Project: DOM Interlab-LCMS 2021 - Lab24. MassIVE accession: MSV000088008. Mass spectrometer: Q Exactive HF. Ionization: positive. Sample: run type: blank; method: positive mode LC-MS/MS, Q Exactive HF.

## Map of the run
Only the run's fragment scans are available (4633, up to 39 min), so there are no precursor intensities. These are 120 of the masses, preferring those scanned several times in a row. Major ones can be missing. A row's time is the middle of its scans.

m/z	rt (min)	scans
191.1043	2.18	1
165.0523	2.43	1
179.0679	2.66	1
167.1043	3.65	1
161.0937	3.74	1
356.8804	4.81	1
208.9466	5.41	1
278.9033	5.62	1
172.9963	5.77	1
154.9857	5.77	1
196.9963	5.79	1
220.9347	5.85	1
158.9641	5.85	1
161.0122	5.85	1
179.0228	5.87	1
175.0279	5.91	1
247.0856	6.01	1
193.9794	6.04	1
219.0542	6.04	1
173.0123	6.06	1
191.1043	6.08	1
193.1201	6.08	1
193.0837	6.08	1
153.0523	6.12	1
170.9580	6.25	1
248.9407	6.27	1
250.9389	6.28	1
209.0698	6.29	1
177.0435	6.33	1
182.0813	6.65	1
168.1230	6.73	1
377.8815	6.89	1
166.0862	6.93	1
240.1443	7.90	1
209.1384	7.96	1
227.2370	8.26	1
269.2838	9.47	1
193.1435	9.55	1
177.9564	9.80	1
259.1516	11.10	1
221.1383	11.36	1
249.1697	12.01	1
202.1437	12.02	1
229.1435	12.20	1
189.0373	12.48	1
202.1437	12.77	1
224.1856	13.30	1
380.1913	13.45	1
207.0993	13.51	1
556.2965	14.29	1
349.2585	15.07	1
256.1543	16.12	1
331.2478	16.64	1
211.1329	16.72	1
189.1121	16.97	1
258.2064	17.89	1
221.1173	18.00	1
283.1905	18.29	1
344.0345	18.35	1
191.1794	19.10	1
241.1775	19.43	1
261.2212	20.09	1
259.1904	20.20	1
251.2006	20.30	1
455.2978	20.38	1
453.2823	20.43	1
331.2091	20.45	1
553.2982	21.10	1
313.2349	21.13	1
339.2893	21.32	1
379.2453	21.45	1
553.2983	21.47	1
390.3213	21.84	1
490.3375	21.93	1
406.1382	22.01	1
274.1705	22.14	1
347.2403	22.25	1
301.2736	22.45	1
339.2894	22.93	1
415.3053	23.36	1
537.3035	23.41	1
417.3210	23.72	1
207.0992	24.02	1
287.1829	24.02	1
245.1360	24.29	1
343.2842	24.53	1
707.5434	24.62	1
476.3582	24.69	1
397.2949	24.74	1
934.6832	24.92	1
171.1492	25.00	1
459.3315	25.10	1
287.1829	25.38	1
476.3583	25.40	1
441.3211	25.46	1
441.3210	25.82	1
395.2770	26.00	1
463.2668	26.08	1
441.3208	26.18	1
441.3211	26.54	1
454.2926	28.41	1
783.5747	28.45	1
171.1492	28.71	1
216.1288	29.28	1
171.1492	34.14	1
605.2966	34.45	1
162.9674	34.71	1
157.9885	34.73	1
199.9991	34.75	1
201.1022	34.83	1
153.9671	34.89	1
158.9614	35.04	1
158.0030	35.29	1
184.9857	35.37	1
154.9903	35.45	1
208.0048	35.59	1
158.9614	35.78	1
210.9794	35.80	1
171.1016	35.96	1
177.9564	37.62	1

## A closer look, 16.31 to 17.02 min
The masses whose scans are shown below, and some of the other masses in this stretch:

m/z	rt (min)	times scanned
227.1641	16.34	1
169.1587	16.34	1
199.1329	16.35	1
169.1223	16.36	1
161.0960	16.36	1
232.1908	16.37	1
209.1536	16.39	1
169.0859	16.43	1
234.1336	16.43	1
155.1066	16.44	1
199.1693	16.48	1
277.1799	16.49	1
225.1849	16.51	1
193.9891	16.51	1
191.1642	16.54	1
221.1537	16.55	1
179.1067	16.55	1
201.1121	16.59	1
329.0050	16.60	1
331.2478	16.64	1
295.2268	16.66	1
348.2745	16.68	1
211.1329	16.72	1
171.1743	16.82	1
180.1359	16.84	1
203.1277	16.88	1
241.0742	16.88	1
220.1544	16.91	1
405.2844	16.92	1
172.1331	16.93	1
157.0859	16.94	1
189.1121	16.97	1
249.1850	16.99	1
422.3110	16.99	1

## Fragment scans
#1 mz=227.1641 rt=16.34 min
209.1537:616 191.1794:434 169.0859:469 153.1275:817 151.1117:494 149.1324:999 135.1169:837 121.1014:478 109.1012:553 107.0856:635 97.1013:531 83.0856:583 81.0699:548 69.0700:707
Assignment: Ion C13H23O3+, likely [M+H]+ of C13H22O3; structure open.
Annotated peaks:
- m/z 209.1537 C13H21O2+ loss of H2O
- m/z 169.0859 C9H13O3+ loss of C4H10
- m/z 153.1275 C10H17O+ loss of C3H6O2
- m/z 151.1117 C10H15O+ loss of C3H8O2
- m/z 149.1324 C11H17+ loss of C2H6O3
- m/z 135.1169 C10H15+ loss of C3H8O3
- m/z 121.1014 C9H13+
- m/z 109.1012 C8H13+
- m/z 107.0856 C8H11+
- m/z 97.1013 C7H13+
- m/z 83.0856 C6H11+
- m/z 81.0699 C6H9+
- m/z 69.0700 C5H9+

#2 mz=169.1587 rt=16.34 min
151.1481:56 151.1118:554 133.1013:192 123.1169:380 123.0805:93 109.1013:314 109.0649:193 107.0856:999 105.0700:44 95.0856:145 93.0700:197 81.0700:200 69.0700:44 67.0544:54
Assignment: Ion C11H21O+, likely [M+H]+ of C11H20O; structure open.
Annotated peaks:
- m/z 151.1481 C11H19+ loss of H2O
- m/z 123.1169 C9H15+ loss of C2H6O
- m/z 109.1013 C8H13+ loss of C3H8O
- m/z 107.0856 C8H11+
- m/z 95.0856 C7H11+ loss of C4H10O
- m/z 81.0700 C6H9+ loss of C5H12O
- m/z 69.0700 C5H9+
- m/z 67.0544 C5H7+

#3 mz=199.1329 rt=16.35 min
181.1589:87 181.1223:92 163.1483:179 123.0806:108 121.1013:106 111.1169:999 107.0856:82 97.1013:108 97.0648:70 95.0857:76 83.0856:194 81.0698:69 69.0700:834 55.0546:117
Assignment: The ion is C11H19O3+.
Annotated peaks:
- m/z 181.1223 C11H17O2+ loss of H2O
- m/z 123.0806 C8H11O+ loss of C3H8O2
- m/z 121.1013 C9H13+ loss of C2H6O3
- m/z 111.1169 C8H15+ loss of C3H4O3
- m/z 107.0856 C8H11+ loss of C3H8O3
- m/z 97.1013 C7H13+
- m/z 97.0648 C6H9O+
- m/z 95.0857 C7H11+
- m/z 83.0856 C6H11+
- m/z 81.0698 C6H9+
- m/z 69.0700 C5H9+
- m/z 55.0546 C4H7+

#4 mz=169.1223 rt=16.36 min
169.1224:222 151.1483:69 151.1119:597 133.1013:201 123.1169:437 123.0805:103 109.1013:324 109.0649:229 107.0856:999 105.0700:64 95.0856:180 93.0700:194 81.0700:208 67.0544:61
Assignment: The ion is C10H17O2+.
Annotated peaks:
- m/z 169.1224 C10H17O2+ (precursor)
- m/z 151.1119 C10H15O+ loss of H2O
- m/z 133.1013 C10H13+ loss of 2 H2O
- m/z 123.1169 C9H15+ loss of CH2O2
- m/z 123.0805 C8H11O+ loss of C2H6O
- m/z 109.1013 C8H13+ loss of C2H4O2
- m/z 109.0649 C7H9O+ loss of C3H8O
- m/z 107.0856 C8H11+ loss of C2H6O2
- m/z 105.0700 C8H9+
- m/z 95.0856 C7H11+ loss of C3H6O2
- m/z 93.0700 C7H9+ loss of C3H8O2
- m/z 81.0700 C6H9+ loss of C4H8O2
- m/z 67.0544 C5H7+

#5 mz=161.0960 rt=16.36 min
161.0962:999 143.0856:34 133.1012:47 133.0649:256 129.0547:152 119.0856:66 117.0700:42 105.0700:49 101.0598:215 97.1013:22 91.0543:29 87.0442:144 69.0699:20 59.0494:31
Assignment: The ion is C11H13O+.
Annotated peaks:
- m/z 161.0962 C11H13O+ (precursor)
- m/z 143.0856 C11H11+ loss of H2O
- m/z 133.1012 C10H13+ loss of CO
- m/z 133.0649 C9H9O+ loss of C2H4
- m/z 119.0856 C9H11+ loss of C2H2O
- m/z 117.0700 C9H9+ loss of C2H4O
- m/z 105.0700 C8H9+ loss of C3H4O
- m/z 91.0543 C7H7+ loss of C4H6O
- m/z 69.0699 C5H9+ loss of C6H4O
- m/z 59.0494 C3H7O+

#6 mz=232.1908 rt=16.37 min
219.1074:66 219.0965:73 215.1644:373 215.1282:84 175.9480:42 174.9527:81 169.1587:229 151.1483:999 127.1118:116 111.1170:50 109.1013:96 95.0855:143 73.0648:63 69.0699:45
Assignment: The ion is C12H26NO3+.
Annotated peaks:
- m/z 215.1644 C12H23O3+ loss of NH3
- m/z 169.1587 C11H21O+ loss of CH5NO2
- m/z 151.1483 C11H19+
- m/z 127.1118 C8H15O+
- m/z 111.1170 C8H15+
- m/z 109.1013 C8H13+
- m/z 95.0855 C7H11+
- m/z 73.0648 C4H9O+
- m/z 69.0699 C5H9+

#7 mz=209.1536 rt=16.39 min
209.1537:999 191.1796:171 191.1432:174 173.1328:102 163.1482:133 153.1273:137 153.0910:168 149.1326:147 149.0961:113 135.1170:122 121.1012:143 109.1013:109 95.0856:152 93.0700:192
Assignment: The ion is C13H21O2+.
Annotated peaks:
- m/z 209.1537 C13H21O2+ (precursor)
- m/z 191.1432 C13H19O+ loss of H2O
- m/z 173.1328 C13H17+ loss of 2 H2O
- m/z 163.1482 C12H19+ loss of CH2O2
- m/z 153.1273 C10H17O+ loss of C3H4O
- m/z 153.0910 C9H13O2+ loss of C4H8
- m/z 149.1326 C11H17+ loss of C2H4O2
- m/z 149.0961 C10H13O+ loss of C3H8O
- m/z 135.1170 C10H15+ loss of C3H6O2
- m/z 121.1012 C9H13+ loss of C4H8O2
- m/z 109.1013 C8H13+
- m/z 95.0856 C7H11+
- m/z 93.0700 C7H9+

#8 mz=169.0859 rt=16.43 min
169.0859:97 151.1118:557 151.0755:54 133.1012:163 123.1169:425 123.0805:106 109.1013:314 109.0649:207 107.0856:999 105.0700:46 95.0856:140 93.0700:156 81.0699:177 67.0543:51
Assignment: Ion C9H13O3+, likely [M+H]+ of C9H12O3; structure open.
Annotated peaks:
- m/z 169.0859 C9H13O3+ (precursor)
- m/z 151.0755 C9H11O2+ loss of H2O
- m/z 123.0805 C8H11O+ loss of CH2O2
- m/z 109.0649 C7H9O+ loss of C2H4O2
- m/z 107.0856 C8H11+ loss of CH2O3
- m/z 105.0700 C8H9+ loss of CH2O2 + H2O
- m/z 95.0856 C7H11+ loss of C2H2O3
- m/z 93.0700 C7H9+ loss of C2H4O3
- m/z 81.0699 C6H9+ loss of C3H4O3
- m/z 67.0543 C5H7+

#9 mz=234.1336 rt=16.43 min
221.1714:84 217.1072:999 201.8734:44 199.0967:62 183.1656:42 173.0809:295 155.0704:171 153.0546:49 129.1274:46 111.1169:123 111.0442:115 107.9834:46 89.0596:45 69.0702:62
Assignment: The ion is C10H20NO5+.
Annotated peaks:
- m/z 217.1072 C10H17O5+ loss of NH3
- m/z 199.0967 C10H15O4+ loss of H2O + NH3
- m/z 173.0809 C8H13O4+ loss of C2H7NO
- m/z 155.0704 C8H11O3+
- m/z 153.0546 C8H9O3+
- m/z 129.1274 C8H17O+
- m/z 111.1169 C8H15+
- m/z 111.0442 C6H7O2+
- m/z 89.0596 C4H9O2+
- m/z 69.0702 C5H9+

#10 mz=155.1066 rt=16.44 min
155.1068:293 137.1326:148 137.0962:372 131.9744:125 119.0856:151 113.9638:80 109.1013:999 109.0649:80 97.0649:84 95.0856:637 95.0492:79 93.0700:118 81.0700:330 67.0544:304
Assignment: The ion is C9H15O2+.
Annotated peaks:
- m/z 155.1068 C9H15O2+ (precursor)
- m/z 137.0962 C9H13O+ loss of H2O
- m/z 119.0856 C9H11+ loss of 2 H2O
- m/z 109.1013 C8H13+ loss of CH2O2
- m/z 109.0649 C7H9O+ loss of C2H6O
- m/z 97.0649 C6H9O+ loss of C3H6O
- m/z 95.0856 C7H11+ loss of C2H4O2
- m/z 95.0492 C6H7O+ loss of C3H8O
- m/z 93.0700 C7H9+ loss of C2H6O2
- m/z 81.0700 C6H9+ loss of C3H6O2
- m/z 67.0544 C5H7+ loss of C4H8O2

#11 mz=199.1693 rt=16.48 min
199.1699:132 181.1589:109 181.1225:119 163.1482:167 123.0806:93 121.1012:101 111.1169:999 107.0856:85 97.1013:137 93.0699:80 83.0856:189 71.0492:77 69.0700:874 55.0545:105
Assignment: Ion C12H23O2+, likely [M+H]+ of C12H22O2; structure open.
Annotated peaks:
- m/z 199.1699 C12H23O2+ (precursor)
- m/z 181.1589 C12H21O+ loss of H2O
- m/z 163.1482 C12H19+ loss of 2 H2O
- m/z 121.1012 C9H13+
- m/z 111.1169 C8H15+ loss of C4H8O2
- m/z 107.0856 C8H11+
- m/z 97.1013 C7H13+
- m/z 93.0699 C7H9+
- m/z 83.0856 C6H11+
- m/z 71.0492 C4H7O+
- m/z 69.0700 C5H9+
- m/z 55.0545 C4H7+

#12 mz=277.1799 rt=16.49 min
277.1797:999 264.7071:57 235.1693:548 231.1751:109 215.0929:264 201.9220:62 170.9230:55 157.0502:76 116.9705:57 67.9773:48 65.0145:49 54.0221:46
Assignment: The ion is C17H25O3+.
Annotated peaks:
- m/z 277.1797 C17H25O3+ (precursor)
- m/z 235.1693 C15H23O2+ loss of C2H2O
- m/z 231.1751 C16H23O+ loss of CH2O2

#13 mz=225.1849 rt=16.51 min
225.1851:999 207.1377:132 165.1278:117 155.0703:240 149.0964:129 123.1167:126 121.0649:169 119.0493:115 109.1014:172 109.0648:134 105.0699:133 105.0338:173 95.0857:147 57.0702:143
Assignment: The ion is C14H25O2+.
Annotated peaks:
- m/z 225.1851 C14H25O2+ (precursor)
- m/z 165.1278 C11H17O+ loss of C3H8O
- m/z 123.1167 C9H15+
- m/z 121.0649 C8H9O+
- m/z 109.1014 C8H13+
- m/z 109.0648 C7H9O+
- m/z 105.0699 C8H9+
- m/z 95.0857 C7H11+
- m/z 57.0702 C4H9+

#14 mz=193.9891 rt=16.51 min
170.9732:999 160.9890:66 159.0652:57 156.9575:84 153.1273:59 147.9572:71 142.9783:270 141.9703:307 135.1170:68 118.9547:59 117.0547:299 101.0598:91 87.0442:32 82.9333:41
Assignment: Reads as inorganic or metal-containing ion.

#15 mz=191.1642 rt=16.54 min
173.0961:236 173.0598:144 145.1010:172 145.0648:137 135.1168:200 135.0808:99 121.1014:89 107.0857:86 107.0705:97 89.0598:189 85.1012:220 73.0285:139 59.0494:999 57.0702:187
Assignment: Ion C10H23O3+, likely [M+H]+ of C10H22O3; structure open.
Annotated peaks:
- m/z 121.1014 C9H13+
- m/z 107.0857 C8H11+
- m/z 107.0705 C4H11O3+ loss of C6H12
- m/z 89.0598 C4H9O2+
- m/z 85.1012 C6H13+
- m/z 73.0285 C3H5O2+
- m/z 59.0494 C3H7O+
- m/z 57.0702 C4H9+

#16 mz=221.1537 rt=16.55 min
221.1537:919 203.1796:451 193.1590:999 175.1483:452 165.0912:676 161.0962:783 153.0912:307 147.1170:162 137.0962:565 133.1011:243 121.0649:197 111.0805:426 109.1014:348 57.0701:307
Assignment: The ion is C14H21O2+.
Annotated peaks:
- m/z 221.1537 C14H21O2+ (precursor)
- m/z 193.1590 C13H21O+ loss of CO
- m/z 175.1483 C13H19+ loss of CH2O2
- m/z 165.0912 C10H13O2+ loss of C4H8
- m/z 161.0962 C11H13O+ loss of C3H8O
- m/z 153.0912 C9H13O2+ loss of C5H8
- m/z 147.1170 C11H15+ loss of C3H6O2
- m/z 137.0962 C9H13O+ loss of C5H8O
- m/z 133.1011 C10H13+ loss of C4H8O2
- m/z 121.0649 C8H9O+
- m/z 111.0805 C7H11O+
- m/z 109.1014 C8H13+
- m/z 57.0701 C4H9+

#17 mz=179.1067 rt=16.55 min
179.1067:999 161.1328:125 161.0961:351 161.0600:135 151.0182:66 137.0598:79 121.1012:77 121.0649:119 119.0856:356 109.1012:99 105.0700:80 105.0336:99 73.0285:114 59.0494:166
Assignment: The ion is C11H15O2+.
Annotated peaks:
- m/z 179.1067 C11H15O2+ (precursor)
- m/z 161.0961 C11H13O+ loss of H2O
- m/z 137.0598 C8H9O2+ loss of C3H6
- m/z 121.1012 C9H13+ loss of C2H2O2
- m/z 121.0649 C8H9O+ loss of C3H6O
- m/z 119.0856 C9H11+ loss of C2H4O2
- m/z 109.1012 C8H13+ loss of C3H2O2
- m/z 105.0700 C8H9+ loss of C3H6O2
- m/z 105.0336 C7H5O+ loss of C4H10O
- m/z 73.0285 C3H5O2+
- m/z 59.0494 C3H7O+

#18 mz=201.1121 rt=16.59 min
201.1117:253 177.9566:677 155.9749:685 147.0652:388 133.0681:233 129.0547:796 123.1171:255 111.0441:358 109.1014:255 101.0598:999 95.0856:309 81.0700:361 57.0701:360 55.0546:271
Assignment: Possibly a dimer of the ion at 101.0598. Losses from the precursor: C6H10O4 to 55.0546. Small ions: 147.0652 C6H11O4+, 129.0547 C6H9O3+, 123.1171 C9H15+, 111.0441 C6H7O2+, 109.1014 C8H13+, 101.0598 C5H9O2+, 95.0856 C7H11+, 81.0700 C6H9+, 57.0701 C4H9+, 55.0546 C4H7+.

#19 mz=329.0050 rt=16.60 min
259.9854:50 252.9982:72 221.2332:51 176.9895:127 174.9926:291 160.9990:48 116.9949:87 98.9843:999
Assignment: Best ion formula, uncertain: C9H19Cl3O4P+. Class: Organic phosphoric acids and derivatives. The selected precursor is its M+2 isotope peak.

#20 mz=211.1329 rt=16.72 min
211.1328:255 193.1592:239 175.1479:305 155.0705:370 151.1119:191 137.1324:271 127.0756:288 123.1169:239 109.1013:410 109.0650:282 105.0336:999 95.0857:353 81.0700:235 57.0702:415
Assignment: The ion is C12H19O3+.
Annotated peaks:
- m/z 211.1328 C12H19O3+ (precursor)
- m/z 155.0705 C8H11O3+ loss of C4H8
- m/z 151.1119 C10H15O+ loss of C2H4O2
- m/z 137.1324 C10H17+ loss of C2H2O3
- m/z 127.0756 C7H11O2+ loss of C5H8O
- m/z 123.1169 C9H15+ loss of C3H4O3
- m/z 109.1013 C8H13+
- m/z 109.0650 C7H9O+
- m/z 105.0336 C7H5O+
- m/z 95.0857 C7H11+
- m/z 81.0700 C6H9+
- m/z 57.0702 C4H9+

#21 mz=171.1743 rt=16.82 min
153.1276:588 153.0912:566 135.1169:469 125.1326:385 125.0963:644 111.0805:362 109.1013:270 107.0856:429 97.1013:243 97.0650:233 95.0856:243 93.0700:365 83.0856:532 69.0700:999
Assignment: Ion C11H23O+, likely [M+H]+ of C11H22O; structure open.

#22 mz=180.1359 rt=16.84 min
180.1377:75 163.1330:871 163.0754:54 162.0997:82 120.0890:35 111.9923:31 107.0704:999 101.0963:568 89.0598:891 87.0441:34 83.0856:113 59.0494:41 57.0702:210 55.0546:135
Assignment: Ion C9H19NNaO+, likely [M+Na]+ of C9H19NO; structure open. This ion alone may not settle the call.
Annotated peaks:
- m/z 180.1377 C9H19NNaO+ (precursor)
- m/z 101.0963 C6H13O+ loss of C3H6NNa
- m/z 83.0856 C6H11+ loss of C3H8NNaO
- m/z 59.0494 C3H7O+
- m/z 57.0702 C4H9+
- m/z 55.0546 C4H7+

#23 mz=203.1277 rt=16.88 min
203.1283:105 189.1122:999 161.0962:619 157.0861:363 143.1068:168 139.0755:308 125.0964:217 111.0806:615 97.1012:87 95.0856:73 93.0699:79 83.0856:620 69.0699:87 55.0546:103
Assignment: Ion C10H19O4+, likely [M+H]+ of C10H18O4; structure open.
Possible structures for C10H18O4 [M+H]+ (probability):
- 8-ethoxy-8-oxooctanoic acid, CCOC(=O)CCCCCCC(=O)O 18%
- Dimethyl suberate, COC(=O)CCCCCCC(=O)OC 13%
- Sebacic acid, O=C(O)CCCCCCCCC(=O)O 9%
- COC(=O)CCCCCCCC(=O)O 8%
- other 52%
Annotated peaks:
- m/z 203.1283 C10H19O4+ (precursor)
- m/z 189.1122 C9H17O4+ loss of CH2
- m/z 157.0861 C8H13O3+ loss of C2H6O
- m/z 143.1068 C8H15O2+ loss of C2H4O2
- m/z 139.0755 C8H11O2+
- m/z 125.0964 C8H13O+ loss of C2H6O3
- m/z 111.0806 C7H11O+ loss of C3H8O3
- m/z 97.1012 C7H13+
- m/z 95.0856 C7H11+
- m/z 93.0699 C7H9+
- m/z 83.0856 C6H11+
- m/z 69.0699 C5H9+
- m/z 55.0546 C4H7+

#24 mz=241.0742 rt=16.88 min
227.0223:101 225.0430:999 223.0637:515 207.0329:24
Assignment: Reads as siloxane background ion.

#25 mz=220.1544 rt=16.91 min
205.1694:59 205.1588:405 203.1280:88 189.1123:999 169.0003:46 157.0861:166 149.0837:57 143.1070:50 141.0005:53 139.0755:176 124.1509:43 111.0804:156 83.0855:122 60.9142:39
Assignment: Comes out with scan 23, and together they fit one molecule, C10H18O4, as [M+H]+ there and [M+NH4]+ here. The ion is then C10H22NO4+.
Possible structures for C10H18O4 [M+NH4]+ (probability):
- Dimethyl suberate, COC(=O)CCCCCCC(=O)OC 43%
- COC(=O)CCCCCCCC(=O)O 4%
- Sebacic acid, O=C(O)CCCCCCCCC(=O)O 3%
- other 50%
Annotated peaks:
- m/z 203.1280 C10H19O4+ loss of NH3
- m/z 189.1123 C9H17O4+ loss of CH5N
- m/z 157.0861 C8H13O3+
- m/z 143.1070 C8H15O2+ loss of C2H7NO2
- m/z 139.0755 C8H11O2+
- m/z 111.0804 C7H11O+
- m/z 83.0855 C6H11+

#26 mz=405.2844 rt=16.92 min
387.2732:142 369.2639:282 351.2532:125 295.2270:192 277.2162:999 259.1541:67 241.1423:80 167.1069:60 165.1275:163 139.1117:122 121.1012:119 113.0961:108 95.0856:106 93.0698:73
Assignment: Tentatively the lipid MG 18:1;O3 (C21H40O7, [M+H]+).
Annotated peaks:
- m/z 369.2639 C21H37O5+ loss of 2 H2O
- m/z 351.2532 C21H35O4+ loss of 3 H2O
- m/z 295.2270 C18H31O3+
- m/z 277.2162 C18H29O2+
- m/z 259.1541 C13H23O5+
- m/z 167.1069 C10H15O2+
- m/z 165.1275 C11H17O+
- m/z 139.1117 C9H15O+
- m/z 121.1012 C9H13+
- m/z 113.0961 C7H13O+
- m/z 95.0856 C7H11+
- m/z 93.0698 C7H9+

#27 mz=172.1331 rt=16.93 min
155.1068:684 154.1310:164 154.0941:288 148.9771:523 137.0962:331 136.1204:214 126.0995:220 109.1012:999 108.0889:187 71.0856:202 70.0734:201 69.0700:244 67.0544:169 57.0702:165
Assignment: The ion is C9H18NO2+.
Annotated peaks:
- m/z 155.1068 C9H15O2+ loss of NH3
- m/z 137.0962 C9H13O+ loss of H2O + NH3
- m/z 109.1012 C8H13+ loss of CH5NO2
- m/z 71.0856 C5H11+
- m/z 69.0700 C5H9+
- m/z 67.0544 C5H7+
- m/z 57.0702 C4H9+

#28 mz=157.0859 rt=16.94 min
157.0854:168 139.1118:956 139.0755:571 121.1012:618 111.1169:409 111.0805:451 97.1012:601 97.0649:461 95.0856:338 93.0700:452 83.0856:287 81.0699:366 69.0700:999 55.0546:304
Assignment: The ion is C8H13O3+. May be an in-source fragment.
Annotated peaks:
- m/z 157.0854 C8H13O3+ (precursor)
- m/z 139.0755 C8H11O2+ loss of H2O
- m/z 111.0805 C7H11O+ loss of CH2O2
- m/z 97.0649 C6H9O+ loss of C2H4O2
- m/z 95.0856 C7H11+ loss of CH2O3
- m/z 93.0700 C7H9+ loss of CH2O2 + H2O
- m/z 83.0856 C6H11+ loss of C2H2O3
- m/z 81.0699 C6H9+ loss of C2H4O3
- m/z 69.0700 C5H9+ loss of C3H4O3
- m/z 55.0546 C4H7+

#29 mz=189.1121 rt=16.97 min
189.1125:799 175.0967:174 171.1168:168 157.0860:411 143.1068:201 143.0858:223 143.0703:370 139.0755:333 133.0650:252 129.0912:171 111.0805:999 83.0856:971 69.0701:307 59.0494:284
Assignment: The ion is C9H17O4+. May be an in-source fragment.
Annotated peaks:
- m/z 189.1125 C9H17O4+ (precursor)
- m/z 175.0967 C8H15O4+ loss of CH2
- m/z 157.0860 C8H13O3+ loss of CH4O
- m/z 143.1068 C8H15O2+ loss of CH2O2
- m/z 143.0703 C7H11O3+ loss of C2H6O
- m/z 139.0755 C8H11O2+
- m/z 129.0912 C7H13O2+ loss of C2H4O2
- m/z 111.0805 C7H11O+ loss of C2H6O3
- m/z 83.0856 C6H11+
- m/z 69.0701 C5H9+
- m/z 59.0494 C3H7O+

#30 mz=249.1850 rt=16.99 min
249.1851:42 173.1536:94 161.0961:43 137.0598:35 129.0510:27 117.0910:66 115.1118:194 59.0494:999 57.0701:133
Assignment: The ion is C16H25O2+.
Annotated peaks:
- m/z 249.1851 C16H25O2+ (precursor)
- m/z 173.1536 C10H21O2+ loss of C6H4
- m/z 161.0961 C11H13O+ loss of C5H12O
- m/z 117.0910 C6H13O2+
- m/z 115.1118 C7H15O+
- m/z 59.0494 C3H7O+
- m/z 57.0701 C4H9+

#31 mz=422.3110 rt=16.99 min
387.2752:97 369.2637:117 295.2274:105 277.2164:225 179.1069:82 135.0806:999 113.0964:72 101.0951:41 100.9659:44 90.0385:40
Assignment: Appears at about the same time as scan 26, and the two masses fit one molecule, C21H40O7, as [M+H]+ there and [M+NH4]+ here. The ion is then C21H44NO7+.
Annotated peaks:
- m/z 387.2752 C21H39O6+ loss of H2O + NH3
- m/z 369.2637 C21H37O5+ loss of 2 H2O + NH3
- m/z 295.2274 C18H31O3+
- m/z 277.2164 C18H29O2+
- m/z 179.1069 C11H15O2+
- m/z 135.0806 C9H11O+
- m/z 113.0964 C7H13O+

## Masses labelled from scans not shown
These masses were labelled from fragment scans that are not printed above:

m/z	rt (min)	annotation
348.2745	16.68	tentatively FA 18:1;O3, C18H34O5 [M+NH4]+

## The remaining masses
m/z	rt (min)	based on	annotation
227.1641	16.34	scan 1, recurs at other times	probably C13H22O3 [M+H]+ (perhaps background, or a peak's tail)
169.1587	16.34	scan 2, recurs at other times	probably C11H20O [M+H]+ (perhaps background, or a peak's tail)
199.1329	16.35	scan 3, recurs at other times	C11H19O3+ (perhaps background, or a peak's tail)
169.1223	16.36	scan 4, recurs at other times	C10H17O2+ (perhaps background, or a peak's tail)
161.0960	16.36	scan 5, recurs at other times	C11H13O+ (perhaps background, or a peak's tail)
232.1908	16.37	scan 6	C12H26NO3+
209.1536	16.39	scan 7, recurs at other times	C13H21O2+ (perhaps background, or a peak's tail)
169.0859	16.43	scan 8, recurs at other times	probably C9H12O3 [M+H]+ (perhaps background, or a peak's tail)
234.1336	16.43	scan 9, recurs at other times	C10H20NO5+ (perhaps background, or a peak's tail)
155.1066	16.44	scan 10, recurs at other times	C9H15O2+ (perhaps background, or a peak's tail)
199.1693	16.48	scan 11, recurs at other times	probably C12H22O2 [M+H]+ (perhaps background, or a peak's tail)
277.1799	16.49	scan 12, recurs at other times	C17H25O3+ (perhaps background, or a peak's tail)
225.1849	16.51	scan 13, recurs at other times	C14H25O2+ (perhaps background, or a peak's tail)
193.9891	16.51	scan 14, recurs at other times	probably an inorganic or metal-containing ion (perhaps background, or a peak's tail)
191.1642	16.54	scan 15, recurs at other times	probably C10H22O3 [M+H]+ (perhaps background, or a peak's tail)
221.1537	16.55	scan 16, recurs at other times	C14H21O2+ (perhaps background, or a peak's tail)
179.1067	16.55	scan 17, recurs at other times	C11H15O2+ (perhaps background, or a peak's tail)
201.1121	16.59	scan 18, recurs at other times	not assigned (perhaps background, or a peak's tail)
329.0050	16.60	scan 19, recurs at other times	perhaps an isotope peak of C9H19Cl3O4P+ (perhaps background, or a peak's tail)
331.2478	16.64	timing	probably [M+H]+ of the molecule that gives 348.2745 (tentatively FA 18:1;O3)
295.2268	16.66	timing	probably [M+H-2H2O]+ of the molecule that gives 348.2745 (tentatively FA 18:1;O3)
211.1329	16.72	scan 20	C12H19O3+
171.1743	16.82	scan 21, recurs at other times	probably C11H22O [M+H]+ (perhaps background, or a peak's tail)
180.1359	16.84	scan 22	probably C9H19NO [M+Na]+
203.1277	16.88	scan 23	probably C10H18O4 [M+H]+
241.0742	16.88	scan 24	probably a siloxane background ion
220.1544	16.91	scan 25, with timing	probably [M+NH4]+ of the molecule that gives 203.1277 (C10H18O4)
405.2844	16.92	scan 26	tentatively MG 18:1;O3, C21H40O7 [M+H]+
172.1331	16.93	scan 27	C9H18NO2+
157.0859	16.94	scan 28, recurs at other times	C8H13O3+ (perhaps background, or a peak's tail)
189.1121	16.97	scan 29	C9H17O4+
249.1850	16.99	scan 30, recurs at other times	C16H25O2+ (perhaps background, or a peak's tail)
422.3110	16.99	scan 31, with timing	probably [M+NH4]+ of the molecule that gives 405.2844 (tentatively MG 18:1;O3)

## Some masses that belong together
- At 16.68 min, 3 masses probably come from one molecule, tentatively FA 18:1;O3 (C18H34O5): 348.2745 [M+NH4]+, 331.2478 [M+H]+ and 295.2268 [M+H-2H2O]+.
- At 16.88 min, 2 masses probably come from one molecule, C10H18O4: 203.1277 [M+H]+ and 220.1544 [M+NH4]+.
- At 16.92 min, 2 masses probably come from one molecule, tentatively MG 18:1;O3 (C21H40O7): 405.2844 [M+H]+ and 422.3110 [M+NH4]+.